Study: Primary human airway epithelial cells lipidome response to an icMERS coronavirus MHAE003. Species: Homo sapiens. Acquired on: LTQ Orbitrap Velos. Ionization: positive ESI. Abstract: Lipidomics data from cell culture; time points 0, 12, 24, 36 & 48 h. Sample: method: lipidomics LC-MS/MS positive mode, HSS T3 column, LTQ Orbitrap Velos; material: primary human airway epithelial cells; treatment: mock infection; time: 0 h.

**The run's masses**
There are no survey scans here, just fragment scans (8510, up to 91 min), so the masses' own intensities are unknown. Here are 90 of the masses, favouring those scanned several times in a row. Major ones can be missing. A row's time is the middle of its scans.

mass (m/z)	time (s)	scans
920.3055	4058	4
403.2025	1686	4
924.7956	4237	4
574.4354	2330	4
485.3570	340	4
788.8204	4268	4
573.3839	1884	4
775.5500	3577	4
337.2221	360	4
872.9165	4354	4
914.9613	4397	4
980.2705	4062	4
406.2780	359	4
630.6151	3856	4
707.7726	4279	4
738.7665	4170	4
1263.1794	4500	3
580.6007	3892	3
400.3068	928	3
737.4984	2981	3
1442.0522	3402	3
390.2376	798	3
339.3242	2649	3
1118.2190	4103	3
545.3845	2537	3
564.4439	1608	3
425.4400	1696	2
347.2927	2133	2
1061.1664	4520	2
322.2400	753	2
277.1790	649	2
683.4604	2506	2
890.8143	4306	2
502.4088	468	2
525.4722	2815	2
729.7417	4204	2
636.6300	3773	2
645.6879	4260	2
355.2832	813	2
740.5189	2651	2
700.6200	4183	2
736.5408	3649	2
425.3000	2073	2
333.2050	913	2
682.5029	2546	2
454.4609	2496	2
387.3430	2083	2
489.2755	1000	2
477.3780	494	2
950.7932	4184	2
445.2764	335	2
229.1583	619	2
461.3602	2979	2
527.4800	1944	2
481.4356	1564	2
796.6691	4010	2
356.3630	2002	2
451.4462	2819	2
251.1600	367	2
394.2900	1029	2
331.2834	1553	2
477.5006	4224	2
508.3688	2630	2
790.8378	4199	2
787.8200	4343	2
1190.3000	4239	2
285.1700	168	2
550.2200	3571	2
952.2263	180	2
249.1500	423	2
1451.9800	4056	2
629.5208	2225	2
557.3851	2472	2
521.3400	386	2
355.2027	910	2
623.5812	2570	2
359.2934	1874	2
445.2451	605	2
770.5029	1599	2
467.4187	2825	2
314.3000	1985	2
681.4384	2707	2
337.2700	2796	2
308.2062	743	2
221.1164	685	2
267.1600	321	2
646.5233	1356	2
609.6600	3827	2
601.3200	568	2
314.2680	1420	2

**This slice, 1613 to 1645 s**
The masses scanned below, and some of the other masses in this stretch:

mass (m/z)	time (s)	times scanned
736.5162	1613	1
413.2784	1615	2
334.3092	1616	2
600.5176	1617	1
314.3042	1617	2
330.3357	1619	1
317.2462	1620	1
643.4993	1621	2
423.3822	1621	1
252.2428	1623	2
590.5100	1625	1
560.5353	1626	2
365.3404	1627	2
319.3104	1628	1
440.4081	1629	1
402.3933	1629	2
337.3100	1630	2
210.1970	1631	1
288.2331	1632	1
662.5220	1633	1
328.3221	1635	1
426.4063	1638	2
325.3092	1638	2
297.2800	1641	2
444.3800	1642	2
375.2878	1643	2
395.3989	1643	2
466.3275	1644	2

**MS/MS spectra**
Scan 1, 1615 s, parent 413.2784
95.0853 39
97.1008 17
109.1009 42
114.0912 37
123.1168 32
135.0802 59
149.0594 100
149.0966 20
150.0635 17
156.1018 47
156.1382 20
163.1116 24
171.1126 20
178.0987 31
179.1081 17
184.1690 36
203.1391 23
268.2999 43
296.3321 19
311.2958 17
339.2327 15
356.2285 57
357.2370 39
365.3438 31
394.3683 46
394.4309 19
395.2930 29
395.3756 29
Small ions: 149.0966 C10H13O+, 123.1168 C9H15+, 109.1009 C8H13+, 97.1008 C7H13+, 95.0853 C7H11+. No confident formula. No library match.

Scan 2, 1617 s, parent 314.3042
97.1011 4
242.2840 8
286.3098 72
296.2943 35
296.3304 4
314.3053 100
C19H40NO2+; most likely C19H39NO2 as [M+H]+. No structure assigned.
Assigned peaks:
- 314.3053: precursor
- 296.2943: C19H38NO+ loss of H2O
- 286.3098: C18H40NO+ loss of CO
- 242.2840: C16H36N+ loss of C3H4O2
- 97.1011: C7H13+

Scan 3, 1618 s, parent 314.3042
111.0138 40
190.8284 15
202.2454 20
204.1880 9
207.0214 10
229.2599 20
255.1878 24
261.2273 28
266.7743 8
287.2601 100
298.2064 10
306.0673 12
Composition C19H40NO2+; not identified further. Much of the strong signal is not assigned to this ion.

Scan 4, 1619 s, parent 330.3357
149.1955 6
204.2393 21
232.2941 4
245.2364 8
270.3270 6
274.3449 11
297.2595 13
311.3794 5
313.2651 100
Ion formula probably C20H44NO2+. Much of the strong signal is not assigned to this ion.

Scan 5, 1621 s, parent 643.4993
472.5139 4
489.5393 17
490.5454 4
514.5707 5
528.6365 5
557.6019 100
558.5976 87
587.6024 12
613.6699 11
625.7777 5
Likely inorganic or metal-containing ion. This scan alone may not settle the call.

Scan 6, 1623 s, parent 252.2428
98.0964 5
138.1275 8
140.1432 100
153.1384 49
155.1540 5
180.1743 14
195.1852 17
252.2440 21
C15H30N3+; most likely C15H29N3 as [M+H]+. No structure assigned.
Assigned peaks:
- 252.2440: precursor
- 195.1852: C12H23N2+ loss of C3H7N
- 180.1743: C12H22N+ loss of C3H8N2
- 155.1540: C9H19N2+ loss of C6H11N
- 153.1384: C9H17N2+ loss of C6H13N
- 140.1432: C9H18N+
- 138.1275: C9H16N+
- 98.0964: C6H12N+

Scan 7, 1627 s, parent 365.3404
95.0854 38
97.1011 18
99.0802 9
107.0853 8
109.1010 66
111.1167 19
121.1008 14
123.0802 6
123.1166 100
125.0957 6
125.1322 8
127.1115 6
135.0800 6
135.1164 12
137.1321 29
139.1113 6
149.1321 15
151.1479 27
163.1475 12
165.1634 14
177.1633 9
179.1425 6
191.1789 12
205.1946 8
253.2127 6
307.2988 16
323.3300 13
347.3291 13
C24H45O2+; most likely C24H44O2 as [M+H]+. No structure assigned.
Assigned peaks:
- 347.3291: C24H43O+ loss of H2O
- 323.3300: C22H43O+ loss of C2H2O
- 307.2988: C21H39O+ loss of C3H6O
- 205.1946: C15H25+
- 191.1789: C14H23+
- 179.1425: C12H19O+
- 177.1633: C13H21+
- 165.1634: C12H21+
- 163.1475: C12H19+
- 151.1479: C11H19+
- 149.1321: C11H17+
- 139.1113: C9H15O+
- 137.1321: C10H17+
- 135.1164: C10H15+
- 135.0800: C9H11O+
- 127.1115: C8H15O+
- 125.1322: C9H17+
- 125.0957: C8H13O+
- 123.1166: C9H15+
- 123.0802: C8H11O+
- 121.1008: C9H13+
- 111.1167: C8H15+
- 109.1010: C8H13+
- 107.0853: C8H11+
- 99.0802: C6H11O+
- 97.1011: C7H13+
- 95.0854: C7H11+

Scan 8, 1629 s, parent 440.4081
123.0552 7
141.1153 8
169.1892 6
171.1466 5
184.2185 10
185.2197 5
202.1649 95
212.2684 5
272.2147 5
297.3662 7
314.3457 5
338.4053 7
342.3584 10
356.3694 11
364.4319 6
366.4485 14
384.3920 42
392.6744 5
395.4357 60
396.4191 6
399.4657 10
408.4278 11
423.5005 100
Ion formula probably C27H54NO3+. Another ion of the same compound would help confirm this. Much of the strong signal is not assigned to this ion.

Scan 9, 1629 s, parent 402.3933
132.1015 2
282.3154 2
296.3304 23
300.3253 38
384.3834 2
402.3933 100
Ion formula probably C24H52NO3+.
Assigned peaks:
- 402.3933: precursor
- 384.3834: C24H50NO2+ loss of H2O
- 300.3253: C19H42NO+
- 296.3304: C20H42N+
- 282.3154: C19H40N+
- 132.1015: C6H14NO2+

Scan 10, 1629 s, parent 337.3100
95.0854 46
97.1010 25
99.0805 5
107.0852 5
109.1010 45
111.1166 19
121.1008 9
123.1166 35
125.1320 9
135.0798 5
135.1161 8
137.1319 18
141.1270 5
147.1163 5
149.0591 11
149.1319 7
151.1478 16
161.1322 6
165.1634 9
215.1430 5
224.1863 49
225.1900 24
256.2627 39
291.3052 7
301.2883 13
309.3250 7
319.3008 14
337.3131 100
Mass differences fit H2O to 319.3008, 2 H2O to 301.2883, CH2O2 to 291.3052. Small ions: 165.1634 C12H21+, 151.1478 C11H19+, 149.1319 C11H17+, 137.1319 C10H17+, 135.1161 C10H15+, 125.1320 C9H17+, 123.1166 C9H15+, 121.1008 C9H13+, 111.1166 C8H15+, 109.1010 C8H13+, 107.0852 C8H11+, 97.1010 C7H13+, 95.0854 C7H11+. No confident formula. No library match.

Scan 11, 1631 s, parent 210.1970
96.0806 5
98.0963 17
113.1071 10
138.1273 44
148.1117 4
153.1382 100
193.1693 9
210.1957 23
C12H24N3+; most likely C12H23N3 as [M+H]+. No structure assigned.
Assigned peaks:
- 210.1957: precursor
- 193.1693: C12H21N2+ loss of NH3
- 153.1382: C9H17N2+ loss of C3H7N
- 138.1273: C9H16N+ loss of C3H8N2
- 113.1071: C6H13N2+ loss of C6H11N
- 98.0963: C6H12N+
- 96.0806: C6H10N+

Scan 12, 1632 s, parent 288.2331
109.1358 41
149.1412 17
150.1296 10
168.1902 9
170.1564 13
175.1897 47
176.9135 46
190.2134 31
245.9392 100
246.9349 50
Ion formula probably C19H30NO+. This scan alone may not settle the call. Much of the strong signal is not assigned to this ion.

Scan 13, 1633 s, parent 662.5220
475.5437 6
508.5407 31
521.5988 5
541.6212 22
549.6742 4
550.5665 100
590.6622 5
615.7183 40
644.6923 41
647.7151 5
Likely inorganic or metal-containing ion. This scan alone may not settle the call.

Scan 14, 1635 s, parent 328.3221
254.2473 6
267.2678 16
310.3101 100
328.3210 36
Tentatively NAE 18:0, CCCCCCCCCCCCCCCCCC(=O)NCCO or a related isomer (C20H41NO2, [M+H]+).
Assigned peaks:
- 328.3210: precursor
- 310.3101: C20H40NO+ loss of H2O
- 267.2678: C18H35O+ loss of C2H7NO
- 254.2473: C16H32NO+ loss of C4H10O
Structure candidates for C20H41NO2 [M+H]+, most likely first:
- NAE 18:0, CCCCCCCCCCCCCCCCCC(=O)NCCO (35%)
- N-(hydroxymethyl)-N-methyloctadecanamide, CCCCCCCCCCCCCCCCCC(=O)N(C)CO (7%)
- not listed (58%)

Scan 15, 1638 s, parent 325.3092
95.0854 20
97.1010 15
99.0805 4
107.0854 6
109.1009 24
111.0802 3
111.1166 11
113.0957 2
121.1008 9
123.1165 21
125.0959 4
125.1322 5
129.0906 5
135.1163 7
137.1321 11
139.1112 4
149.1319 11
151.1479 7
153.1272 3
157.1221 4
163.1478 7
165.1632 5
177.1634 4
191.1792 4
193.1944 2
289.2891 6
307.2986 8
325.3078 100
C21H41O2+; most likely C21H40O2 as [M+H]+. No structure assigned.
Assigned peaks:
- 325.3078: precursor
- 307.2986: C21H39O+ loss of H2O
- 289.2891: C21H37+ loss of 2 H2O
- 193.1944: C14H25+
- 177.1634: C13H21+
- 165.1632: C12H21+
- 163.1478: C12H19+
- 157.1221: C9H17O2+
- 153.1272: C10H17O+
- 151.1479: C11H19+
- 149.1319: C11H17+
- 139.1112: C9H15O+
- 137.1321: C10H17+
- 135.1163: C10H15+
- 129.0906: C7H13O2+
- 125.1322: C9H17+
- 125.0959: C8H13O+
- 123.1165: C9H15+
- 121.1008: C9H13+
- 113.0957: C7H13O+
- 111.1166: C8H15+
- 111.0802: C7H11O+
- 109.1009: C8H13+
- 107.0854: C8H11+
- 99.0805: C6H11O+
- 97.1010: C7H13+
- 95.0854: C7H11+

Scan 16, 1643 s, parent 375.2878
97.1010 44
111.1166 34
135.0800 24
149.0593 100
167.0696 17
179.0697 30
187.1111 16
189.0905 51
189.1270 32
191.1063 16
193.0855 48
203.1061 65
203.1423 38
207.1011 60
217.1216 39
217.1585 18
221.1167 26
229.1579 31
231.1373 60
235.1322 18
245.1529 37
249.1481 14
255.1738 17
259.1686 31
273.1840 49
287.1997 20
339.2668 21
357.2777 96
Composition C24H39O3+; not identified further.
Assigned peaks:
- 357.2777: C24H37O2+ loss of H2O
- 339.2668: C24H35O+ loss of 2 H2O
- 287.1997: C19H27O2+ loss of C5H12O
- 273.1840: C18H25O2+
- 259.1686: C17H23O2+
- 249.1481: C15H21O3+
- 245.1529: C16H21O2+
- 235.1322: C14H19O3+
- 231.1373: C15H19O2+
- 229.1579: C16H21O+
- 221.1167: C13H17O3+
- 217.1585: C15H21O+
- 217.1216: C14H17O2+
- 207.1011: C12H15O3+
- 203.1423: C14H19O+
- 203.1061: C13H15O2+
- 193.0855: C11H13O3+
- 191.1063: C12H15O2+
- 189.1270: C13H17O+
- 189.0905: C12H13O2+
- 187.1111: C13H15O+
- 179.0697: C10H11O3+
- 167.0696: C9H11O3+
- 149.0593: C9H9O2+
- 135.0800: C9H11O+
- 111.1166: C8H15+
- 97.1010: C7H13+

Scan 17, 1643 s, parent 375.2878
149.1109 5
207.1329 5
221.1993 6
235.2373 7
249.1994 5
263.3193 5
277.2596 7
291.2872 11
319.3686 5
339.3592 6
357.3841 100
Composition C24H39O3+; not identified further. This scan alone may not settle the call. Much of the strong signal is not assigned to this ion.

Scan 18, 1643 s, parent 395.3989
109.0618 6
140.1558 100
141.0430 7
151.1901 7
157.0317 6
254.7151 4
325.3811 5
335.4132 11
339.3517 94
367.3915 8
Ion formula probably C25H51N2O+. This scan alone may not settle the call.

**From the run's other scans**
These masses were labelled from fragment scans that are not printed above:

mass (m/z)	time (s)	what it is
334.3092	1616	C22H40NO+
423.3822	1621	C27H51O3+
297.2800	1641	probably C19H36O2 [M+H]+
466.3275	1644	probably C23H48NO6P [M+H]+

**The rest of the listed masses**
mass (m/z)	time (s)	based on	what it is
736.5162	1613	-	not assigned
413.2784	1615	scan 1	not assigned
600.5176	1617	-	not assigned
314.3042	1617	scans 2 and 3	probably C19H39NO2 [M+H]+
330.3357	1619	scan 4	tentatively C20H44NO2+ (the spectrum may be mixed)
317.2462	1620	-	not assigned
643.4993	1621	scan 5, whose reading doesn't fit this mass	not assigned
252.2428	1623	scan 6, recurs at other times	probably C15H29N3 [M+H]+ (perhaps background, or a peak's tail)
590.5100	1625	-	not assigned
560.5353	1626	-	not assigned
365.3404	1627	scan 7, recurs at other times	probably C24H44O2 [M+H]+ (perhaps background, or a peak's tail)
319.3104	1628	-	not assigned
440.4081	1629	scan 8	tentatively C27H54NO3+ (the spectrum may be mixed)
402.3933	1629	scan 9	tentatively C24H52NO3+
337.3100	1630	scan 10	not assigned
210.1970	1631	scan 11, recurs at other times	probably C12H23N3 [M+H]+ (perhaps background, or a peak's tail)
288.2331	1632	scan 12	tentatively C19H30NO+ (the spectrum may be mixed)
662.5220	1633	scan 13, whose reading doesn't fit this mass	not assigned
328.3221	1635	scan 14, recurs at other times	tentatively NAE 18:0 or an isomer, C20H41NO2 [M+H]+ (perhaps background, or a peak's tail)
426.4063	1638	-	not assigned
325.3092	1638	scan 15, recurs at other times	probably C21H40O2 [M+H]+ (perhaps background, or a peak's tail)
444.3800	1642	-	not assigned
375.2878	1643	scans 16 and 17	C24H39O3+
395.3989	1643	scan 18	tentatively C25H51N2O+